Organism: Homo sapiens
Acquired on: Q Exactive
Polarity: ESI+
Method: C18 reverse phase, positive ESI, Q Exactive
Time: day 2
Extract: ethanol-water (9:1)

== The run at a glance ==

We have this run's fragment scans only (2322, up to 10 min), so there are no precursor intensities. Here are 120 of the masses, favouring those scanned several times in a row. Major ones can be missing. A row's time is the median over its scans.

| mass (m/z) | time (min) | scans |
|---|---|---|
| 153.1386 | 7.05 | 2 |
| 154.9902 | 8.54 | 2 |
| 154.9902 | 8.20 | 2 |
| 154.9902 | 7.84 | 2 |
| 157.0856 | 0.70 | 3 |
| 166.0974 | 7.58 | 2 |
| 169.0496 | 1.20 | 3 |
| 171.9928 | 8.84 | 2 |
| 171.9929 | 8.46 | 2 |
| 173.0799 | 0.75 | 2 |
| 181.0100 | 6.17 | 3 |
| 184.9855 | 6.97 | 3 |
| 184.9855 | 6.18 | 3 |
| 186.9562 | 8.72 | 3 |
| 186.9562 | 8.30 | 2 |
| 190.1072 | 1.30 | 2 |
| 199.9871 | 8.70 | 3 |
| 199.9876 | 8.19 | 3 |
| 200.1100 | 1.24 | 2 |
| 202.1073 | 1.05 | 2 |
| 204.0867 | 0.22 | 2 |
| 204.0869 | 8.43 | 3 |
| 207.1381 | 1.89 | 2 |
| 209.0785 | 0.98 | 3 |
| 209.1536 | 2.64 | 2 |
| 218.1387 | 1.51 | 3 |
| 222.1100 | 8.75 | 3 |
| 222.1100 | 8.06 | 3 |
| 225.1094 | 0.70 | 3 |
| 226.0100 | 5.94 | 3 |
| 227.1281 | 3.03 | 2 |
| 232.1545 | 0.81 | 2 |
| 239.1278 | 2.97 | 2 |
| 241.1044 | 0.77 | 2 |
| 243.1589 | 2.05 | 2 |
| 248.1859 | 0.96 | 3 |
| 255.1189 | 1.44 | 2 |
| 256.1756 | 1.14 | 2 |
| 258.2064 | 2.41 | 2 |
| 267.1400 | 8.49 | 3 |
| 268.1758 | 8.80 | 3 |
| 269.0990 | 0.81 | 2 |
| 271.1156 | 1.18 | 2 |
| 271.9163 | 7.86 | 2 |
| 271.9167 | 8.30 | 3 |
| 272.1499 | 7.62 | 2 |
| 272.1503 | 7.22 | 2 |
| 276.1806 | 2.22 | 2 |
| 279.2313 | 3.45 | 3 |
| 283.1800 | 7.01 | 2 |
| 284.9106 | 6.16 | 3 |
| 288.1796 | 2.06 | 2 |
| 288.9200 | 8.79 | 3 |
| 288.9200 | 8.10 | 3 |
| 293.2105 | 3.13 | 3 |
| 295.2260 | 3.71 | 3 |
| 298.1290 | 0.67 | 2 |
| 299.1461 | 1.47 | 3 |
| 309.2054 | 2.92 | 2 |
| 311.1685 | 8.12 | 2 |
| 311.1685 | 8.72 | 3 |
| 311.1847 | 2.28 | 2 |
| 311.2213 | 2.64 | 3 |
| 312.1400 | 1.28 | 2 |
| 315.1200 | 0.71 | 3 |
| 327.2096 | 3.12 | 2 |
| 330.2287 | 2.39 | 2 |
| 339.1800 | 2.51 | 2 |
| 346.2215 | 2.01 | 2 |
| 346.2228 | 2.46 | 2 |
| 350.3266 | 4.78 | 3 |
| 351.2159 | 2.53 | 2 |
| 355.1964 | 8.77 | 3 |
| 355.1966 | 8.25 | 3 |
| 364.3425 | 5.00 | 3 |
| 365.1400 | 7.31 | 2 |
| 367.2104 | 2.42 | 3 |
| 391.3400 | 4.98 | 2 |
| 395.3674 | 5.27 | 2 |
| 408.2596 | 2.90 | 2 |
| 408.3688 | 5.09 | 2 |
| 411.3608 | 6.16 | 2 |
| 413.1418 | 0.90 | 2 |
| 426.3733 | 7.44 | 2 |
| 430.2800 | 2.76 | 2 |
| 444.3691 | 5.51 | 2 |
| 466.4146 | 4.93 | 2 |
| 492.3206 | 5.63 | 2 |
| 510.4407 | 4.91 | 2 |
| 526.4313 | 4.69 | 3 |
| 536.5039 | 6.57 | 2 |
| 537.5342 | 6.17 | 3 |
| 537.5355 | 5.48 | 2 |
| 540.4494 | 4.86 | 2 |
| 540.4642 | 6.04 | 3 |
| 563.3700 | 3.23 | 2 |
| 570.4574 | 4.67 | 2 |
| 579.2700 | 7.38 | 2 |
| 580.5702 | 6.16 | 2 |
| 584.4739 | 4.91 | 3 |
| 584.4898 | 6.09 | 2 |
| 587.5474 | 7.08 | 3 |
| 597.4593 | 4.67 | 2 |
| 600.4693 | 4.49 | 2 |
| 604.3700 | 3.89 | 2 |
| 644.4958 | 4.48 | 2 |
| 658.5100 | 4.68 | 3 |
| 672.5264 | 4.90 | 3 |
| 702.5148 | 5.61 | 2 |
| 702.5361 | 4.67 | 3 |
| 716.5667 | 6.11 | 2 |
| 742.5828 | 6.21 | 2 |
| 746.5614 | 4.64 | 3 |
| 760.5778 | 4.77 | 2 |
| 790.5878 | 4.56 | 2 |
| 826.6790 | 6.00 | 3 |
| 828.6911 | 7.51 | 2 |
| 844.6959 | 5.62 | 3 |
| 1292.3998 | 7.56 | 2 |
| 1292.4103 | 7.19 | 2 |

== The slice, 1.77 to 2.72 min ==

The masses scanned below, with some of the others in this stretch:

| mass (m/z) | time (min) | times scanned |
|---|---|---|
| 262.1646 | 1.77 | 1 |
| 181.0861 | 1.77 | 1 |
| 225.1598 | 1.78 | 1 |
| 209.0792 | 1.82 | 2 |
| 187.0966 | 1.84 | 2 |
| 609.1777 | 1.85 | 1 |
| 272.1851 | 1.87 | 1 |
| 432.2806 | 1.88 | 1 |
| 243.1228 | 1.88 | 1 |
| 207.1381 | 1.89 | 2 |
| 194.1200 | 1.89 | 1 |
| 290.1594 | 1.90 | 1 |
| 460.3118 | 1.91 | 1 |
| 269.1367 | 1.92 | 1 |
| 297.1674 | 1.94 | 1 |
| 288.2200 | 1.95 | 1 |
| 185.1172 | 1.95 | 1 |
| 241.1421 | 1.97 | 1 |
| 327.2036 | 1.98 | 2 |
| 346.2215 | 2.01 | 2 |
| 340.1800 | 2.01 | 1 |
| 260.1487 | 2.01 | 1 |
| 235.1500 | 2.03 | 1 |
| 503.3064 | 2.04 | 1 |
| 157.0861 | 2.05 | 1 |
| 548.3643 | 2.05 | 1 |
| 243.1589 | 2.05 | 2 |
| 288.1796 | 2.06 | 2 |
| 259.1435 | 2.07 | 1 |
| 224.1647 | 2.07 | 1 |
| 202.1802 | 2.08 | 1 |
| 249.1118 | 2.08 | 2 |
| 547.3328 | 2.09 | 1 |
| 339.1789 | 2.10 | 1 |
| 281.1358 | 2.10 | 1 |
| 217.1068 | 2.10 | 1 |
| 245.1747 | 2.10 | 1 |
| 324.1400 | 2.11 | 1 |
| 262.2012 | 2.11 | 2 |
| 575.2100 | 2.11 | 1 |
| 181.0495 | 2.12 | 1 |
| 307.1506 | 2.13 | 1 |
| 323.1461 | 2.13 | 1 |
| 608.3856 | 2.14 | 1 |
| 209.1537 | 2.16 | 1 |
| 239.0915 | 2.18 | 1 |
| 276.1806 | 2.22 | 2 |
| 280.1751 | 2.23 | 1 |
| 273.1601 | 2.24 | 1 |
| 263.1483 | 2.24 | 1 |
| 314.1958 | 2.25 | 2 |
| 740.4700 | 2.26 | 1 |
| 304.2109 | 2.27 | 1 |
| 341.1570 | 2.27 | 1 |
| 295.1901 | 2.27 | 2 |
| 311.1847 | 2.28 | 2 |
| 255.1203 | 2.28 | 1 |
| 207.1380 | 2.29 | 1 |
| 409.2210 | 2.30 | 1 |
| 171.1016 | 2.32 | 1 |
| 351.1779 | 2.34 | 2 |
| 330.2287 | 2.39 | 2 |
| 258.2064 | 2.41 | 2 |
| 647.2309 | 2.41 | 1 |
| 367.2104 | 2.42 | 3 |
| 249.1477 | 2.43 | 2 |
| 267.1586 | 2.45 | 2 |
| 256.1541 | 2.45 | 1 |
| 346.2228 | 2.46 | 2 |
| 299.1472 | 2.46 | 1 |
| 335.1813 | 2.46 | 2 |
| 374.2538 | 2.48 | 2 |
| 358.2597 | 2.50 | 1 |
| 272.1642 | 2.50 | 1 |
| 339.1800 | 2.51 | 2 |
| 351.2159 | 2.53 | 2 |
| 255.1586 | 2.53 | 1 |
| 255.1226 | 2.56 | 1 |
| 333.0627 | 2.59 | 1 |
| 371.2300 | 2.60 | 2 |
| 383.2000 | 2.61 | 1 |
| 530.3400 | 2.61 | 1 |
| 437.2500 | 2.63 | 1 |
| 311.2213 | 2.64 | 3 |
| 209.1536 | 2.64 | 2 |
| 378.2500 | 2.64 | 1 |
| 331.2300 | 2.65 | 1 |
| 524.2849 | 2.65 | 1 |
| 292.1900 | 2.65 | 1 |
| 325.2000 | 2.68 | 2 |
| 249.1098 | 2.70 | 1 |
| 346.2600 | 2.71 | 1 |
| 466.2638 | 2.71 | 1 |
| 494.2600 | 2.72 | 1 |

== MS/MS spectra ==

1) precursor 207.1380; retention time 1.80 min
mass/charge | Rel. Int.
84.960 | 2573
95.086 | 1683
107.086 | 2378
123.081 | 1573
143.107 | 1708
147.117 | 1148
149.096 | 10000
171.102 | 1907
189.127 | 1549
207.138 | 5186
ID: The ion is C13H19O2+.
Peak assignments: 95.086 C7H11+ (loss of C6H8O2); 107.086 C8H11+ (loss of C5H8O2); 123.081 C8H11O+ (loss of C5H8O); 143.107 C8H15O2+ (loss of C5H4); 147.117 C11H15+ (loss of C2H4O2); 149.096 C10H13O+ (loss of C3H6O); 189.127 C13H17O+ (loss of H2O); 207.138 precursor

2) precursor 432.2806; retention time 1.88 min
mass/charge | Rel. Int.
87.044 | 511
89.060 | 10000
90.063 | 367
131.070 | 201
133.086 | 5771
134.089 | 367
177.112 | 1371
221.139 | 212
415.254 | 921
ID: Likely Nonaethylene glycol, OCCOCCOCCOCCOCCOCCOCCOCCOCCO (C18H38O10, [M+NH4]+). Likely class: Organooxygen compounds.
Peak assignments: 87.044 C4H7O2+; 89.060 C4H9O2+ from *CCOCCO; 133.086 C6H13O3+ from *CCOCCOCCO; 177.112 C8H17O4+ from *CCOCCOCCOCCO; 415.254 C18H39O10+ (loss of NH3)
Chance of each structure for C18H38O10 [M+NH4]+: Nonaethylene glycol, OCCOCCOCCOCCOCCOCCOCCOCCOCCO: 0.88; something else: 0.12

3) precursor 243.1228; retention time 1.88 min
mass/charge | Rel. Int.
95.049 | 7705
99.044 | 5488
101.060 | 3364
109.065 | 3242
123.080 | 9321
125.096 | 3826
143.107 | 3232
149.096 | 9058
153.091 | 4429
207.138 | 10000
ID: C12H19O5+; most likely C12H18O5 as [M+H]+. No structure assigned.
Peak assignments: 95.049 C6H7O+ (loss of C6H12O4); 99.044 C5H7O2+ (loss of C7H12O3); 101.060 C5H9O2+ (loss of C7H10O3); 109.065 C7H9O+ (loss of C5H10O4); 123.080 C8H11O+ (loss of C4H8O4); 125.096 C8H13O+ (loss of C4H6O4); 143.107 C8H15O2+ (loss of C4H4O3); 149.096 C10H13O+ (loss of C2H6O4); 153.091 C9H13O2+ (loss of C3H6O3)

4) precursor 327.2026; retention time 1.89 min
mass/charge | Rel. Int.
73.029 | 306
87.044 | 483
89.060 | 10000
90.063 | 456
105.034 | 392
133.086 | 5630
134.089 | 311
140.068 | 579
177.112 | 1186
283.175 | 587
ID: [M+H]+ of C14H30O8; best candidate, uncertain: heptaethylene glycol, OCCOCCOCCOCCOCCOCCOCCO. Likely class: Organooxygen compounds.
Peak assignments: 87.044 C4H7O2+; 89.060 C4H9O2+; 133.086 C6H13O3+ (loss of C8H18O5); 177.112 C8H17O4+ (loss of C6H14O4); 283.175 C12H27O7+ (loss of C2H4O)
Chance of each structure for C14H30O8 [M+H]+: heptaethylene glycol, OCCOCCOCCOCCOCCOCCOCCO: 0.57; something else: 0.43

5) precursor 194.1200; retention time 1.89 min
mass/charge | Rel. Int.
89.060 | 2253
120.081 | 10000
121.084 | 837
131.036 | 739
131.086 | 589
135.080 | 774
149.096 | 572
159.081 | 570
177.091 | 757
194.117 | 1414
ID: Fragments with one fitting formula: 89.060 C4H9O2+.

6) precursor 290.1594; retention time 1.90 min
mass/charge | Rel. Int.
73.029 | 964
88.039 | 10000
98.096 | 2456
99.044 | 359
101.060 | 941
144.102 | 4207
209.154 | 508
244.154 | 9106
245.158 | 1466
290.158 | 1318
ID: C13H24NO6+; most likely C13H23NO6 as [M+H]+. No structure assigned. Likely class: Carboxylic acids and derivatives.
Peak assignments: 73.029 C3H5O2+; 88.039 C3H6NO2+; 98.096 C6H12N+ (loss of C7H12O6); 101.060 C5H9O2+ (loss of C8H15NO4); 144.102 C7H14NO2+ (loss of C6H10O4); 244.154 C12H22NO4+ (loss of CH2O2); 290.158 precursor

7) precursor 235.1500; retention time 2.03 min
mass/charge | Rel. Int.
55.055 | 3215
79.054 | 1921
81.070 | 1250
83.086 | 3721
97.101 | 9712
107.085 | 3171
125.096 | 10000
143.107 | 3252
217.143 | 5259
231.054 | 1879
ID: Fragments with one fitting formula: 107.085 C8H11+, 97.101 C7H13+, 83.086 C6H11+, 81.070 C6H9+, 79.054 C6H7+.

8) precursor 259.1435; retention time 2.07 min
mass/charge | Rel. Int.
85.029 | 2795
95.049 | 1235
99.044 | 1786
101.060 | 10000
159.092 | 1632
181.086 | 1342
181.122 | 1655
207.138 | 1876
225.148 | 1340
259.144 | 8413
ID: Fragments with one fitting formula: 85.029 C4H5O2+. Ranked ion formulas (unconfirmed): C15H19N2O2+, score 0.45.

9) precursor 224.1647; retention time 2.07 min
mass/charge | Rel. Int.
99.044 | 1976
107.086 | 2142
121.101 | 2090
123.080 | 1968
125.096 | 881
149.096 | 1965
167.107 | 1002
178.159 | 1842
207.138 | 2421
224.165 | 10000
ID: The ion is C13H22NO2+.
Peak assignments: 99.044 C5H7O2+ (loss of C8H15N); 107.086 C8H11+ (loss of C5H11NO2); 121.101 C9H13+ (loss of C4H9NO2); 123.080 C8H11O+ (loss of C5H11NO); 125.096 C8H13O+ (loss of C5H9NO); 149.096 C10H13O+ (loss of C3H9NO); 167.107 C10H15O2+ (loss of C3H7N); 178.159 C12H20N+ (loss of CH2O2); 207.138 C13H19O2+ (loss of NH3); 224.165 precursor

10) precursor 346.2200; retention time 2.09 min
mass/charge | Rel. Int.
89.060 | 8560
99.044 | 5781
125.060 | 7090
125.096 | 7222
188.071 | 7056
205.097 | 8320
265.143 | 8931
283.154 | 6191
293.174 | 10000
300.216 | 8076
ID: Tentative composition C17H32NO6+. A better scan would help confirm this.
Peak assignments: 89.060 C4H9O2+; 99.044 C5H7O2+; 125.060 C7H9O2+; 125.096 C8H13O+; 188.071 C11H10NO2+; 265.143 C15H21O4+; 283.154 C15H23O5+; 293.174 C17H25O4+ (loss of 2 H2O + NH3); 300.216 C16H30NO4+ (loss of CH2O2)

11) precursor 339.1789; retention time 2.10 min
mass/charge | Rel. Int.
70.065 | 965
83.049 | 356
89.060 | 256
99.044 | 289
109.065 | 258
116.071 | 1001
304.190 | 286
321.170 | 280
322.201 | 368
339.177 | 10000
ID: Mass differences fit H2O to 321.170. Fragments with one fitting formula: 116.071 C5H10NO2+, 89.060 C4H9O2+, 70.065 C4H8N+.

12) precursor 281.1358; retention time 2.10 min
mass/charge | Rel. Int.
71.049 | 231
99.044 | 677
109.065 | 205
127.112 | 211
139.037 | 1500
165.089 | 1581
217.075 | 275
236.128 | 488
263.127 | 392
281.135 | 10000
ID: C13H22NaO5+; most likely C13H22O5 as [M+Na]+. No structure assigned.
Peak assignments: 71.049 C4H7O+; 99.044 C5H7O2+ (loss of C8H15NaO3); 109.065 C7H9O+ (loss of C6H13NaO4); 127.112 C8H15O+ (loss of C5H7NaO4); 139.037 C5H8NaO3+ (loss of C8H14O2); 165.089 C8H14NaO2+ (loss of C5H8O3); 263.127 C13H20NaO4+ (loss of H2O); 281.135 precursor

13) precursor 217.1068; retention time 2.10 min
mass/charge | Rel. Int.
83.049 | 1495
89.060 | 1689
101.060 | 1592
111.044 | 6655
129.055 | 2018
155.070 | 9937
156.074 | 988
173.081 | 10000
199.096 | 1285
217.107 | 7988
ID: [M+H]+ of C10H16O5; best candidate, uncertain: Lactone G (AA-DEG), O=C1CCCCC(=O)OCCOCCO1.
Peak assignments: 83.049 C5H7O+ (loss of C5H10O4); 89.060 C4H9O2+ (loss of C6H8O3); 101.060 C5H9O2+ (loss of C5H8O3); 111.044 C6H7O2+ (loss of C4H10O3); 129.055 C6H9O3+ (loss of C4H8O2); 155.070 C8H11O3+ (loss of C2H6O2); 173.081 C8H13O4+ (loss of C2H4O); 199.096 C10H15O4+ (loss of H2O); 217.107 precursor
Chance of each structure for C10H16O5 [M+H]+: Lactone G (AA-DEG), O=C1CCCCC(=O)OCCOCCO1: 0.62; something else: 0.38

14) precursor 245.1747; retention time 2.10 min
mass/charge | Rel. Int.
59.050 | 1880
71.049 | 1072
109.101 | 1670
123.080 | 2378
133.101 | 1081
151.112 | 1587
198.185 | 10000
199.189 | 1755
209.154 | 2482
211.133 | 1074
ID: C13H25O4+; most likely C13H24O4 as [M+H]+. No structure assigned.
Peak assignments: 59.050 C3H7O+ (loss of C10H18O3); 71.049 C4H7O+ (loss of C9H18O3); 109.101 C8H13+ (loss of C5H12O4); 123.080 C8H11O+; 133.101 C10H13+; 151.112 C10H15O+; 209.154 C13H21O2+ (loss of 2 H2O); 211.133 C12H19O3+

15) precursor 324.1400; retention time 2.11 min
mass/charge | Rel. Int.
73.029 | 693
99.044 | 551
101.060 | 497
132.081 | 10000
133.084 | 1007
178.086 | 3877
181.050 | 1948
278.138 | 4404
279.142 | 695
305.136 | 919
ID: Tentative composition C14H23NNaO6+. This ion alone may not settle the call.
Peak assignments: 73.029 C3H5O2+; 99.044 C5H7O2+; 101.060 C5H9O2+; 132.081 C9H10N+; 178.086 C10H12NO2+; 181.050 C9H9O4+; 278.138 C13H21NNaO4+ (loss of CH2O2)

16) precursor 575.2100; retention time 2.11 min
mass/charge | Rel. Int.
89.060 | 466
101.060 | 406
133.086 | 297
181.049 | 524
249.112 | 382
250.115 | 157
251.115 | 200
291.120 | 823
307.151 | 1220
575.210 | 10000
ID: [M+Na]+ of C27H36O12; a weak lead is Lyoniside, COc1cc(C2c3c(cc(OC)c(O)c3OC)CC(CO)C2COC2OCC(O)C(O)C2O)cc(OC)c1O or something close to it.
Peak assignments: 89.060 C4H9O2+; 101.060 C5H9O2+; 133.086 C6H13O3+; 181.049 C9H9O4+; 249.112 C14H17O4+; 291.120 C14H20NaO5+; 575.210 precursor
Chance of each structure for C27H36O12 [M+Na]+: Lyoniside, COc1cc(C2c3c(cc(OC)c(O)c3OC)CC(CO)C2COC2OCC(O)C(O)C2O)cc(OC)c1O: 0.18; COc1cc(C2c3c(cc(OC)c(OC4OCC(O)C(O)C4O)c3OC)CC(CO)C2CO)cc(OC)c1O: 0.05; something else: 0.77

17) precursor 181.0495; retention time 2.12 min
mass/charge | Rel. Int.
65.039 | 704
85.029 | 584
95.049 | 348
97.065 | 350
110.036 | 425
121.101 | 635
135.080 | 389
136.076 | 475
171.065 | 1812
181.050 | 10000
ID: The ion is C9H9O4+. Possibly formed in the source.
Peak assignments: 65.039 C5H5+ (loss of C4H4O4); 85.029 C4H5O2+ (loss of C5H4O2); 95.049 C6H7O+ (loss of C3H2O3); 97.065 C6H9O+ (loss of C3O3); 110.036 C6H6O2+•; 181.050 precursor

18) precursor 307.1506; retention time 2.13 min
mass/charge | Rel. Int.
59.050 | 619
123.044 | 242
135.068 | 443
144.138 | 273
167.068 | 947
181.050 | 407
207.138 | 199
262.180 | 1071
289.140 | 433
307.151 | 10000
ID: C15H24NaO5+; most likely C15H24O5 as [M+Na]+. No structure assigned.
Peak assignments: 59.050 C3H7O+; 123.044 C7H7O2+ (loss of C8H17NaO3); 167.068 C7H12NaO3+ (loss of C8H12O2); 181.050 C9H9O4+; 207.138 C13H19O2+ (loss of C2H5NaO3); 289.140 C15H22NaO4+ (loss of H2O); 307.151 precursor

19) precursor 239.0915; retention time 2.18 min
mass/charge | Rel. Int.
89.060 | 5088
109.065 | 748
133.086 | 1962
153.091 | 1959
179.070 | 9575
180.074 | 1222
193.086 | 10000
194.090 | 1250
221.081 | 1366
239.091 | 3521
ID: C12H15O5+; most likely C12H14O5 as [M+H]+. No structure assigned.
Peak assignments: 89.060 C4H9O2+ (loss of C8H6O3); 109.065 C7H9O+ (loss of C5H6O4); 153.091 C9H13O2+ (loss of C3H2O3); 179.070 C10H11O3+ (loss of C2H4O2); 193.086 C11H13O3+ (loss of CH2O2); 221.081 C12H13O4+ (loss of H2O); 239.091 precursor

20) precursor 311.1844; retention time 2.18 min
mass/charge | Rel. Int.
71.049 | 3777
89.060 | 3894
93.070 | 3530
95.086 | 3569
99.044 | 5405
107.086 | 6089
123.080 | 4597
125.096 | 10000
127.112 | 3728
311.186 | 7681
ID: The ion is C17H27O5+. This ion alone may not settle the call.
Peak assignments: 71.049 C4H7O+; 93.070 C7H9+; 95.086 C7H11+; 99.044 C5H7O2+; 107.086 C8H11+; 123.080 C8H11O+ (loss of C9H16O4); 125.096 C8H13O+ (loss of C9H14O4); 127.112 C8H15O+ (loss of C9H12O4); 311.186 precursor

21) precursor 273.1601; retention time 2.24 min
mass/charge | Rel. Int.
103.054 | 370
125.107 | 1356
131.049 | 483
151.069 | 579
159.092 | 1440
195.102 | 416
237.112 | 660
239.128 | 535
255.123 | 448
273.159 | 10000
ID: Fragments with one fitting formula: 125.107 C7H13N2+, 103.054 C8H7+.

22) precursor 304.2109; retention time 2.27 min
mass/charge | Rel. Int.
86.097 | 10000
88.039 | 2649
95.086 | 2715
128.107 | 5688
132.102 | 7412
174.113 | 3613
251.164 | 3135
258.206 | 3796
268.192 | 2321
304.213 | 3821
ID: C15H30NO5+; most likely C15H29NO5 as [M+H]+. No structure assigned. Likely class: Carboxylic acids and derivatives.
Peak assignments: 86.097 C5H12N+; 88.039 C3H6NO2+; 95.086 C7H11+; 128.107 C7H14NO+ (loss of C8H16O4); 132.102 C6H14NO2+ (loss of C9H16O3); 174.113 C8H16NO3+ (loss of C7H14O2); 251.164 C15H23O3+ (loss of 2 H2O + NH3); 258.206 C14H28NO3+ (loss of CH2O2); 268.192 C15H26NO3+ (loss of 2 H2O); 304.213 precursor

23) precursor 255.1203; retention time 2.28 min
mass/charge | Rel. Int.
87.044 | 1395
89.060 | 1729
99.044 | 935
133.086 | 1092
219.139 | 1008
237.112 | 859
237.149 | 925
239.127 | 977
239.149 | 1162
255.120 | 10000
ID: C11H20NaO5+; most likely C11H20O5 as [M+Na]+. No structure assigned. This ion alone may not settle the call.
Peak assignments: 87.044 C4H7O2+ (loss of C7H13NaO3); 89.060 C4H9O2+ (loss of C7H11NaO3); 99.044 C5H7O2+ (loss of C6H13NaO3); 133.086 C6H13O3+ (loss of C5H7NaO2); 255.120 precursor

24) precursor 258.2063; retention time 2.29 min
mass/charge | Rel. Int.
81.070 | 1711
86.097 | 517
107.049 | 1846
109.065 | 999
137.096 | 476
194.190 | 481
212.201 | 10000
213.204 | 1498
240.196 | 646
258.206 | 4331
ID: The ion is C14H28NO3+. Likely class: Carboxylic acids and derivatives.
Peak assignments: 81.070 C6H9+ (loss of C8H19NO3); 86.097 C5H12N+ (loss of C9H16O3); 107.049 C7H7O+; 109.065 C7H9O+; 137.096 C9H13O+; 194.190 C13H24N+ (loss of CH2O2 + H2O); 212.201 C13H26NO+ (loss of CH2O2); 240.196 C14H26NO2+ (loss of H2O); 258.206 precursor

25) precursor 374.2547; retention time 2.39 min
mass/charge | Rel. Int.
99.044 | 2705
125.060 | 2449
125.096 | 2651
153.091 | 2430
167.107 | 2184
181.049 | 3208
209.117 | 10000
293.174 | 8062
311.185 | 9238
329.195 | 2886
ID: C19H36NO6+; most likely C19H32O6 as [M+NH4]+. No structure assigned.
Peak assignments: 99.044 C5H7O2+; 125.060 C7H9O2+; 125.096 C8H13O+; 153.091 C9H13O2+; 167.107 C10H15O2+; 181.049 C9H9O4+; 293.174 C17H25O4+; 311.185 C17H27O5+; 329.195 C17H29O6+ (loss of C2H7N)

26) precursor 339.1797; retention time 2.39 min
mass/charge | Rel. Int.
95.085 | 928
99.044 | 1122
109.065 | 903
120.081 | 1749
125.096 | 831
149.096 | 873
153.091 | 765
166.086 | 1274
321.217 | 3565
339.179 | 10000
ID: Fragments with one fitting formula: 120.081 C8H10N+, 95.085 C7H11+.

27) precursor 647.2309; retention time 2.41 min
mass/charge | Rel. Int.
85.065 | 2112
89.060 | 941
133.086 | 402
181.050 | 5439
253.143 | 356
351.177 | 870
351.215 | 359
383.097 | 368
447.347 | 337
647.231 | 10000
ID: Tentative composition C30H40NaO14+.
Peak assignments: 85.065 C5H9O+; 89.060 C4H9O2+; 133.086 C6H13O3+; 181.050 C9H9O4+; 253.143 C14H21O4+; 351.177 C17H28NaO6+; 647.231 precursor

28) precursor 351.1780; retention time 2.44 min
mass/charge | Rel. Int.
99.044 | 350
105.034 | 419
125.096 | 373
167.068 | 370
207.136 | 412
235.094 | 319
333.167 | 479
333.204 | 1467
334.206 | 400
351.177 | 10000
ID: C17H28NaO6+; most likely C17H28O6 as [M+Na]+. No structure assigned.
Peak assignments: 99.044 C5H7O2+; 105.034 C7H5O+; 125.096 C8H13O+; 167.068 C7H12NaO3+ (loss of C10H16O3); 207.136 C11H20NaO2+ (loss of C6H8O4); 235.094 C11H16NaO4+ (loss of C6H12O2); 333.167 C17H26NaO5+ (loss of H2O); 351.177 precursor

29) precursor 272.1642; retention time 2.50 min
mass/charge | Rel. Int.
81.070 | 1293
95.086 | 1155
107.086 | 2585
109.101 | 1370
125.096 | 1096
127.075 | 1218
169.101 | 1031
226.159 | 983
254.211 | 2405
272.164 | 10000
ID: C17H22NO2+; most likely C17H21NO2 as [M+H]+. No structure assigned.
Peak assignments: 81.070 C6H9+ (loss of C11H13NO2); 95.086 C7H11+ (loss of C10H11NO2); 107.086 C8H11+ (loss of C9H11NO2); 109.101 C8H13+ (loss of C9H9NO2); 125.096 C8H13O+ (loss of C9H9NO); 127.075 C7H11O2+ (loss of C10H11N); 169.101 C13H13+ (loss of C4H9NO2); 226.159 C16H20N+ (loss of CH2O2); 272.164 precursor
Chance of each structure for C17H21NO2 [M+H]+: CC12CCC(C(=CN(O)c3ccccc3)C1=O)C2(C)C: 0.19; something else: 0.81

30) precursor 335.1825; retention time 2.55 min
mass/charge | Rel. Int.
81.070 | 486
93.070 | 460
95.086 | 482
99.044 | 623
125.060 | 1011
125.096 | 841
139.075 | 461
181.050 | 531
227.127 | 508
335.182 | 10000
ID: C17H28NaO5+; most likely C17H28O5 as [M+Na]+. No structure assigned. A better scan would help confirm this.
Peak assignments: 81.070 C6H9+; 93.070 C7H9+; 95.086 C7H11+; 99.044 C5H7O2+; 125.060 C7H9O2+; 125.096 C8H13O+; 139.075 C8H11O2+ (loss of C9H17NaO3); 181.050 C9H9O4+; 227.127 C12H19O4+ (loss of C5H9NaO); 335.182 precursor

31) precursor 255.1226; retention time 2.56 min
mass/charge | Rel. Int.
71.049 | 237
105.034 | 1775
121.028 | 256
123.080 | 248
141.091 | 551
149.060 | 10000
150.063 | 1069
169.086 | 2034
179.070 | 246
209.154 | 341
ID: [M+H]+ of C13H18O5; best candidate, uncertain: 2-[2-(2-hydroxyethoxy)ethoxy]ethyl benzoate, O=C(OCCOCCOCCO)c1ccccc1. Likely class: Benzene and substituted derivatives.
Peak assignments: 105.034 C7H5O+ (loss of C6H14O4); 141.091 C8H13O2+ (loss of C5H6O3); 149.060 C9H9O2+ (loss of C4H10O3); 169.086 C9H13O3+ (loss of C4H6O2)
Chance of each structure for C13H18O5 [M+H]+: 2-[2-(2-hydroxyethoxy)ethoxy]ethyl benzoate, O=C(OCCOCCOCCO)c1ccccc1: 0.62; something else: 0.38

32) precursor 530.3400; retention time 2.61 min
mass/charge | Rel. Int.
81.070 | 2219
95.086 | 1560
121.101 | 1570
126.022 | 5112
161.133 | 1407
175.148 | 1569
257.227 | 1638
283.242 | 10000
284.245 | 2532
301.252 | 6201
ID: Fragments with one fitting formula: 161.133 C12H17+, 121.101 C9H13+, 95.086 C7H11+, 81.070 C6H9+.

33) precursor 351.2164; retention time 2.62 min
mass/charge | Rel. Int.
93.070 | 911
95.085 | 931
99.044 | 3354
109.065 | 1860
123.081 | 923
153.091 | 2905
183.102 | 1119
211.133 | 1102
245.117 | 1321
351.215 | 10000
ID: The ion is C20H31O5+. A better scan would help confirm this.
Peak assignments: 93.070 C7H9+; 95.085 C7H11+; 99.044 C5H7O2+; 109.065 C7H9O+; 123.081 C8H11O+; 153.091 C9H13O2+ (loss of C11H18O3); 183.102 C10H15O3+ (loss of C10H16O2); 211.133 C12H19O3+ (loss of C8H12O2); 351.215 precursor

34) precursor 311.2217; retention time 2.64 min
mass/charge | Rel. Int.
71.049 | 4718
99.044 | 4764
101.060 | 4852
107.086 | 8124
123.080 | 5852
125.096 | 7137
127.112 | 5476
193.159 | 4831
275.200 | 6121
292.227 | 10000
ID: The ion is C18H31O4+.
Peak assignments: 71.049 C4H7O+; 99.044 C5H7O2+; 101.060 C5H9O2+; 107.086 C8H11+; 123.080 C8H11O+ (loss of C10H20O3); 125.096 C8H13O+ (loss of C10H18O3); 127.112 C8H15O+ (loss of C10H16O3); 193.159 C13H21O+ (loss of C5H10O3); 275.200 C18H27O2+ (loss of 2 H2O)

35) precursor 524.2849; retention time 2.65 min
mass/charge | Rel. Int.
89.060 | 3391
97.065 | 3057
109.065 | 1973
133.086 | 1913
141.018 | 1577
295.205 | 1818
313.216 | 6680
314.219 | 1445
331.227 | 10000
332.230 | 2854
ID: C27H42NO9+; most likely C27H38O9 as [M+NH4]+. No structure assigned. Likely class: Steroids and steroid derivatives.
Peak assignments: 89.060 C4H9O2+; 97.065 C6H9O+; 109.065 C7H9O+; 133.086 C6H13O3+; 141.018 C6H5O4+; 295.205 C21H27O+; 313.216 C21H29O2+; 331.227 C21H31O3+ (loss of C6H11NO6)
Chance of each structure for C27H38O9 [M+NH4]+: 11-Hydroxyprogesterone 11-glucuronide, CC(=O)C1CCC2C3CCC4=CC(=O)CCC4(C)C3C(OC3OC(C(=O)O)C(O)C(O)C3O)CC12C: 0.43; something else: 0.57

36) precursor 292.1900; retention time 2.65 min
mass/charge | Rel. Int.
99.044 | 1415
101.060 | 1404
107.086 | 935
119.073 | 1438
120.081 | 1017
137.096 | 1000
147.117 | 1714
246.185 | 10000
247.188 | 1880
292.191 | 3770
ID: C17H26NO3+; most likely C17H25NO3 as [M+H]+. No structure assigned. Likely class: Carboxylic acids and derivatives.
Peak assignments: 99.044 C5H7O2+ (loss of C12H19NO); 101.060 C5H9O2+ (loss of C12H17NO); 107.086 C8H11+ (loss of C9H15NO3); 119.073 C8H9N+•; 120.081 C8H10N+ (loss of C9H16O3); 137.096 C9H13O+ (loss of C8H13NO2); 147.117 C11H15+ (loss of C6H11NO3); 246.185 C16H24NO+ (loss of CH2O2); 292.191 precursor

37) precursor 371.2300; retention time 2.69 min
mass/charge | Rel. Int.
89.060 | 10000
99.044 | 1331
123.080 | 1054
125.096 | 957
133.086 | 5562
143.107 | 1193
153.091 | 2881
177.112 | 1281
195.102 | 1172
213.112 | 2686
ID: [M+H]+ of C16H34O9; a weak lead is Octaethylene glycol, OCCOCCOCCOCCOCCOCCOCCOCCO or something close to it. A better scan would help confirm this.
Peak assignments: 89.060 C4H9O2+; 99.044 C5H7O2+; 123.080 C8H11O+; 125.096 C8H13O+; 133.086 C6H13O3+; 143.107 C8H15O2+; 153.091 C9H13O2+; 177.112 C8H17O4+ (loss of C8H18O5); 195.102 C11H15O3+
Chance of each structure for C16H34O9 [M+H]+: Octaethylene glycol, OCCOCCOCCOCCOCCOCCOCCOCCO: 0.36; something else: 0.64

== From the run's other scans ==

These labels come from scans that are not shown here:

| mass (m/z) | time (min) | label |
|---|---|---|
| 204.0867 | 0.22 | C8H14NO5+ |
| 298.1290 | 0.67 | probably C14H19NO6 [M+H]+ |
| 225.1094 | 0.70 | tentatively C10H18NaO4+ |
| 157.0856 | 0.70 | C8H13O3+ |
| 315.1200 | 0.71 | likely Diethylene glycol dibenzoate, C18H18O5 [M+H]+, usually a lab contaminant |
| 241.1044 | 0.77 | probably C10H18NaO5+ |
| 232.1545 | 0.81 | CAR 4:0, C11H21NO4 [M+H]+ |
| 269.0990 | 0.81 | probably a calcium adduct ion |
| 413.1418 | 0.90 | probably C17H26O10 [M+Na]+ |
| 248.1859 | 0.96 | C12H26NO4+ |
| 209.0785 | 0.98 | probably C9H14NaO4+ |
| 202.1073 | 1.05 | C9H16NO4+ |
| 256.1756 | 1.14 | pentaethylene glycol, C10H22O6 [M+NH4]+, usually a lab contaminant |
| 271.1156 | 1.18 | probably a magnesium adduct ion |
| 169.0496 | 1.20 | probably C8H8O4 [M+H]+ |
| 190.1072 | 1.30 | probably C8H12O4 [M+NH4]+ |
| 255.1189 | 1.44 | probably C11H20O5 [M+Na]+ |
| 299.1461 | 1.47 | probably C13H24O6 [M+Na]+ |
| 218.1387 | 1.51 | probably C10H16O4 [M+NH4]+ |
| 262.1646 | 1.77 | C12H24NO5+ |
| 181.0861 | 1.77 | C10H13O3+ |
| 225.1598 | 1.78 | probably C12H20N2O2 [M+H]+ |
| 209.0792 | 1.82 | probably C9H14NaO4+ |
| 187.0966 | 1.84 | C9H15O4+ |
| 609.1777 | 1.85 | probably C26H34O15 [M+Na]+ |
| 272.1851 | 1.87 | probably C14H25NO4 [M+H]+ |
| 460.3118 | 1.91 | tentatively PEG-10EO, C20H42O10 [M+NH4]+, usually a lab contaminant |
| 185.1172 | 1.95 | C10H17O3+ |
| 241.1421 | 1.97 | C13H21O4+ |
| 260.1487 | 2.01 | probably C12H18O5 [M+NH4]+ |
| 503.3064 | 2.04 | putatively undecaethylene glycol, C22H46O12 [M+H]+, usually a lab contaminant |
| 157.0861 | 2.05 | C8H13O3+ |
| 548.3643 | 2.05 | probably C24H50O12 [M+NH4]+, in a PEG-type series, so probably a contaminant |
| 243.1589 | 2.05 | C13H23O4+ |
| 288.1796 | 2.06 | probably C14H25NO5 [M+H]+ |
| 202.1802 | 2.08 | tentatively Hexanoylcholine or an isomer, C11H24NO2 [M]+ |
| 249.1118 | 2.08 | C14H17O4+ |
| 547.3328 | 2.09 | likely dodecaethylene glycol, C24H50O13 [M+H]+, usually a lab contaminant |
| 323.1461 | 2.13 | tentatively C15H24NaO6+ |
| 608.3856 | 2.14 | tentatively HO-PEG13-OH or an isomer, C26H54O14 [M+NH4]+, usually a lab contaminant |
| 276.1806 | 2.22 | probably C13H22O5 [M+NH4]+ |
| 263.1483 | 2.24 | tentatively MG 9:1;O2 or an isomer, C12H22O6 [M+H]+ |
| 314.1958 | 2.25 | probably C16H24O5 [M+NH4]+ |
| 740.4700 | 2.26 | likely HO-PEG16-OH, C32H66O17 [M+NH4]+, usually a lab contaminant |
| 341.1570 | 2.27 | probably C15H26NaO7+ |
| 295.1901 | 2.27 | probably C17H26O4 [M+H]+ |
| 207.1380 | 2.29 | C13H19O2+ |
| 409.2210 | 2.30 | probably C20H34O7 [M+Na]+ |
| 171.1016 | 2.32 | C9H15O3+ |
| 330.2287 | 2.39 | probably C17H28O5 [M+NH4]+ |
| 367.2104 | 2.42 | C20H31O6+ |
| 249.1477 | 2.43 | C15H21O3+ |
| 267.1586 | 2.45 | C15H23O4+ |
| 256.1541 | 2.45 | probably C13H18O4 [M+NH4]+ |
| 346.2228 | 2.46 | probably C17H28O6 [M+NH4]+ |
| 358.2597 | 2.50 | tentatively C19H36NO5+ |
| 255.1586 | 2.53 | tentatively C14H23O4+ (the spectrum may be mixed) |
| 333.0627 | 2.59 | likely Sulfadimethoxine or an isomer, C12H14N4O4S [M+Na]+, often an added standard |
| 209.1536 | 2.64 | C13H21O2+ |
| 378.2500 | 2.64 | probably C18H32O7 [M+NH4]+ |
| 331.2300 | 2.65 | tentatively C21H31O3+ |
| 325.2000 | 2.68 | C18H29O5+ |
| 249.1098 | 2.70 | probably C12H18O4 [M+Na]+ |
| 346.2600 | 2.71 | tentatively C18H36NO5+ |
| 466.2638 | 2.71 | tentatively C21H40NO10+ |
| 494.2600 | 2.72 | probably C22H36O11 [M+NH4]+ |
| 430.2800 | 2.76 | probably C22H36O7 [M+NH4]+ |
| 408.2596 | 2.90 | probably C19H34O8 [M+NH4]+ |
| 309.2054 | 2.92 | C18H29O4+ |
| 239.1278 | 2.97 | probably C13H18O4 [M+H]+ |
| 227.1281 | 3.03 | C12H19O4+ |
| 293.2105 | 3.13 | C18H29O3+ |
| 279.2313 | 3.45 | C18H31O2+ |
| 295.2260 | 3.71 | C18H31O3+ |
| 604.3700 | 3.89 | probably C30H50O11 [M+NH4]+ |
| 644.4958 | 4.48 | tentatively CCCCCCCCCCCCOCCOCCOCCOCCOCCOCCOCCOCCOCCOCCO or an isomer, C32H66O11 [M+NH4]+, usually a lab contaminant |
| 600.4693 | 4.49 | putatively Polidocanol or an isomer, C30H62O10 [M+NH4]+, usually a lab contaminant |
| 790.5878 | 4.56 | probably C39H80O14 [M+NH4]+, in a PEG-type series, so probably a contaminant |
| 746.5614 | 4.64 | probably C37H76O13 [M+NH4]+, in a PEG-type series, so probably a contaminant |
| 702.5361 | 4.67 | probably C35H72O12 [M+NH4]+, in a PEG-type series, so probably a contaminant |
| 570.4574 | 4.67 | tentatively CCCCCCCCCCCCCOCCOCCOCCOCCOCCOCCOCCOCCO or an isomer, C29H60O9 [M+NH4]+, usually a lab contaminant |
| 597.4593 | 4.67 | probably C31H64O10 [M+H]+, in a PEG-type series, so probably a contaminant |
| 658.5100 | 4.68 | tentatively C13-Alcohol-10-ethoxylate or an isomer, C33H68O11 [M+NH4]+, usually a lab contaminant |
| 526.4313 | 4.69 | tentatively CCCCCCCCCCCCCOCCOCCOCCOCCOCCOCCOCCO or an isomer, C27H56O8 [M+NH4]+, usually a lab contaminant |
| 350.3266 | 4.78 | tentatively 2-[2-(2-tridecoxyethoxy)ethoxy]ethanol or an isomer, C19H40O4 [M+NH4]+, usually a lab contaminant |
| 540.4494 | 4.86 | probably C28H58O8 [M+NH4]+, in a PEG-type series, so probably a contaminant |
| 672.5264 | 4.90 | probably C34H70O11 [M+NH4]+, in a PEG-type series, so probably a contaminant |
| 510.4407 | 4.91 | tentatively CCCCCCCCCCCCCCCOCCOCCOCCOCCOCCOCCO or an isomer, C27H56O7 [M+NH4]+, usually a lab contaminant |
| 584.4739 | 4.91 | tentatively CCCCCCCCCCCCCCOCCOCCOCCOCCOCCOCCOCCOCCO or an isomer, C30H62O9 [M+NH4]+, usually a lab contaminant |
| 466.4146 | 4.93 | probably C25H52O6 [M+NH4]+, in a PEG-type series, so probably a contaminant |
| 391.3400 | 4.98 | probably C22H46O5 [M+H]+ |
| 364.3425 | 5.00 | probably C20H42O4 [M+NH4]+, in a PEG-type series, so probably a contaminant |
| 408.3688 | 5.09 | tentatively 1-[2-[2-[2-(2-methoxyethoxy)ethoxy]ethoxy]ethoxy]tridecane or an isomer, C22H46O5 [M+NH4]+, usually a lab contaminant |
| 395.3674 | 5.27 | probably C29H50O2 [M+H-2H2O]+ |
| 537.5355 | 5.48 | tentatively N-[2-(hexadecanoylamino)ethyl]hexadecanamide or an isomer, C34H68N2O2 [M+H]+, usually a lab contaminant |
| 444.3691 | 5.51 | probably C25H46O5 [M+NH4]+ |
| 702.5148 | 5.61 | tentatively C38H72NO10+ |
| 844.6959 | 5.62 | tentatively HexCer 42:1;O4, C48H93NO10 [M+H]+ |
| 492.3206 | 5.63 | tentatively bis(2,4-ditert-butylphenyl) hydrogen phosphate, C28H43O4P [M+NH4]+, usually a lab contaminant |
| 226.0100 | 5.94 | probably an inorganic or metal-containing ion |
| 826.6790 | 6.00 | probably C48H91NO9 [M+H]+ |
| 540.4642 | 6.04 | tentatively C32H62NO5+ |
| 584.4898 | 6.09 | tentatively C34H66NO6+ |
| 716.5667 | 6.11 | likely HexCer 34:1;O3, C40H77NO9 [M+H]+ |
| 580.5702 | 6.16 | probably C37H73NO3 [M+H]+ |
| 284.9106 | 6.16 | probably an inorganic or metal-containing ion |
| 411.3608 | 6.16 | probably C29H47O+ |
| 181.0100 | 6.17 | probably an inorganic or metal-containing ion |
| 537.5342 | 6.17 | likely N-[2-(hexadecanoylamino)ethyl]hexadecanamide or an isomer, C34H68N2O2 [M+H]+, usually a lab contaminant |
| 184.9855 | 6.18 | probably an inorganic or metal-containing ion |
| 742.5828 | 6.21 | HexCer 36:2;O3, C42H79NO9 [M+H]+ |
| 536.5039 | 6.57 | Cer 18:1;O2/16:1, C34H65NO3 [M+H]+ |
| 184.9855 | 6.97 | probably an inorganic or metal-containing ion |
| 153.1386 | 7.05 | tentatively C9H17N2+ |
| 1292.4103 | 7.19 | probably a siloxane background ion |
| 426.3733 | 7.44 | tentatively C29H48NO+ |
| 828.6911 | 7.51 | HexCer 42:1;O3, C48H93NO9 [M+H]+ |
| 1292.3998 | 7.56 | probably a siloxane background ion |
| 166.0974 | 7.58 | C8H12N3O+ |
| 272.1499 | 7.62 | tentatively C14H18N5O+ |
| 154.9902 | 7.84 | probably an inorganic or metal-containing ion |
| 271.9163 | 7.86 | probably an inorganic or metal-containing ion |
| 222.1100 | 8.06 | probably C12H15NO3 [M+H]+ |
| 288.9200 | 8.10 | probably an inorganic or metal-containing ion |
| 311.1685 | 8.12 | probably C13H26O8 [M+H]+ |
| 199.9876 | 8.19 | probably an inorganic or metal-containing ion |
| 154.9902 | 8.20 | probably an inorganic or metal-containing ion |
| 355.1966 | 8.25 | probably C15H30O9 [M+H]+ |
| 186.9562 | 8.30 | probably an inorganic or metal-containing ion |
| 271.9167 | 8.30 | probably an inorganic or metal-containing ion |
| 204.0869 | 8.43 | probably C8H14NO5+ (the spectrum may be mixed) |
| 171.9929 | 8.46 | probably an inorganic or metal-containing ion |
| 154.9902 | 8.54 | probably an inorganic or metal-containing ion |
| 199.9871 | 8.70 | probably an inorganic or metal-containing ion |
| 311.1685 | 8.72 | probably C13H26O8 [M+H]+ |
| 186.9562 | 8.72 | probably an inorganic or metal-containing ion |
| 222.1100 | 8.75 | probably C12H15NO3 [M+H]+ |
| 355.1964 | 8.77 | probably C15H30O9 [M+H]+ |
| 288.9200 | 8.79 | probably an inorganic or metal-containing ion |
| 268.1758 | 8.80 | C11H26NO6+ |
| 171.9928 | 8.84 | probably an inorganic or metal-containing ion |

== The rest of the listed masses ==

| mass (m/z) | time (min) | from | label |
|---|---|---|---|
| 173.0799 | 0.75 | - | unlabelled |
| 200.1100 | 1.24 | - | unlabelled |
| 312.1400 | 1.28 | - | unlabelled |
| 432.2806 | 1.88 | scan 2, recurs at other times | likely Nonaethylene glycol, C18H38O10 [M+NH4]+, usually a lab contaminant (perhaps background, or a peak's tail) |
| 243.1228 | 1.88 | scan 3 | probably C12H18O5 [M+H]+ |
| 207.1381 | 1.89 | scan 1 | C13H19O2+ |
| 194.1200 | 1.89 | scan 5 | unlabelled |
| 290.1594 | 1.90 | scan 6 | probably C13H23NO6 [M+H]+ |
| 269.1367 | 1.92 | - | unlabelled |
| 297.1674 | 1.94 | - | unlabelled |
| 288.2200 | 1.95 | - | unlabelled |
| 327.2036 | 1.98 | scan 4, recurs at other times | tentatively heptaethylene glycol, C14H30O8 [M+H]+, usually a lab contaminant (perhaps background, or a peak's tail) |
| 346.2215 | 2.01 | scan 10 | tentatively C17H32NO6+ |
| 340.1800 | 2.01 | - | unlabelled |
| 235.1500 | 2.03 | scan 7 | unlabelled |
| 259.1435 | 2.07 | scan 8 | unlabelled |
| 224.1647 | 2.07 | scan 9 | C13H22NO2+ |
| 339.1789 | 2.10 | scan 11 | unlabelled |
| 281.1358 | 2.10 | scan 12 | probably C13H22O5 [M+Na]+ |
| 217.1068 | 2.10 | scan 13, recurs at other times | tentatively Lactone G (AA-DEG), C10H16O5 [M+H]+, usually a lab contaminant (perhaps background, or a peak's tail) |
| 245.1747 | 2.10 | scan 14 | probably C13H24O4 [M+H]+ |
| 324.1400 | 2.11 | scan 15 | tentatively C14H23NNaO6+ |
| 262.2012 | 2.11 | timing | probably [M+NH4]+ of the molecule that gives 245.1747 (C13H24O4) |
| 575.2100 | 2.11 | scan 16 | tentatively Lyoniside or an isomer, C27H36O12 [M+Na]+ |
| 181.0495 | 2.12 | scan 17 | C9H9O4+ |
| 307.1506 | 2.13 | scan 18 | probably C15H24O5 [M+Na]+ |
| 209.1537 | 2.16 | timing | probably [M+H-2H2O]+ of the molecule that gives 245.1747 (C13H24O4) |
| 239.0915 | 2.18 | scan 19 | probably C12H14O5 [M+H]+ |
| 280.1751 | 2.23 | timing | probably [M+NH4]+ of the molecule that gives 263.1483 (tentatively MG 9:1;O2 or an isomer) |
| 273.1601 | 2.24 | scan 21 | unlabelled |
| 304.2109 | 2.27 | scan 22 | probably C15H29NO5 [M+H]+ |
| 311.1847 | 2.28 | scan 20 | probably C17H27O5+ |
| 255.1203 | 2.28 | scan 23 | probably C11H20O5 [M+Na]+ |
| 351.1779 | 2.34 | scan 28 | probably C17H28O6 [M+Na]+ |
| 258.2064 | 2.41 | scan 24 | C14H28NO3+ |
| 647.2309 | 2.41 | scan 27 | tentatively C30H40NaO14+ |
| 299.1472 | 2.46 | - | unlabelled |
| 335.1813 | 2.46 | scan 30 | probably C17H28O5 [M+Na]+ |
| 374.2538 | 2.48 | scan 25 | probably C19H32O6 [M+NH4]+ |
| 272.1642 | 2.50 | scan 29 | probably C17H21NO2 [M+H]+ |
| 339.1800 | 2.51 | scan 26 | unlabelled |
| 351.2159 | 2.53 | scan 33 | probably C20H31O5+ |
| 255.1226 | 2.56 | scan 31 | tentatively 2-[2-(2-hydroxyethoxy)ethoxy]ethyl benzoate, C13H18O5 [M+H]+, usually a lab contaminant |
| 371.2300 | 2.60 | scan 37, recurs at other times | tentatively Octaethylene glycol or an isomer, C16H34O9 [M+H]+, usually a lab contaminant (perhaps background, or a peak's tail) |
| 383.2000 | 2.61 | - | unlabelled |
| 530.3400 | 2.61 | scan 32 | unlabelled |
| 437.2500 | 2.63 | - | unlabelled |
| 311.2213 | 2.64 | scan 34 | C18H31O4+ |
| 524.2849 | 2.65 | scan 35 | probably C27H38O9 [M+NH4]+ |
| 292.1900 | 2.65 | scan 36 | probably C17H25NO3 [M+H]+ |
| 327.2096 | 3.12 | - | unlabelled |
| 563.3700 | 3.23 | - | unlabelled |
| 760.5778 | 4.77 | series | probably an ethoxylated polymer, one of a series with steps of C2H4O |
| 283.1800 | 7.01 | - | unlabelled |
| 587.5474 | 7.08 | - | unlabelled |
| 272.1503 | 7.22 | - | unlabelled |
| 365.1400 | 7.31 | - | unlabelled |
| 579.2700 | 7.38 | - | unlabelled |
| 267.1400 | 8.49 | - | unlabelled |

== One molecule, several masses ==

- At 2.10 min, 3 masses probably come from one molecule, C13H24O4: 245.1747 [M+H]+, 262.2012 [M+NH4]+ and 209.1537 [M+H-2H2O]+.
- At 2.24 min, 2 masses probably come from one molecule, tentatively MG 9:1;O2 or an isomer (C12H22O6): 263.1483 [M+H]+ and 280.1751 [M+NH4]+.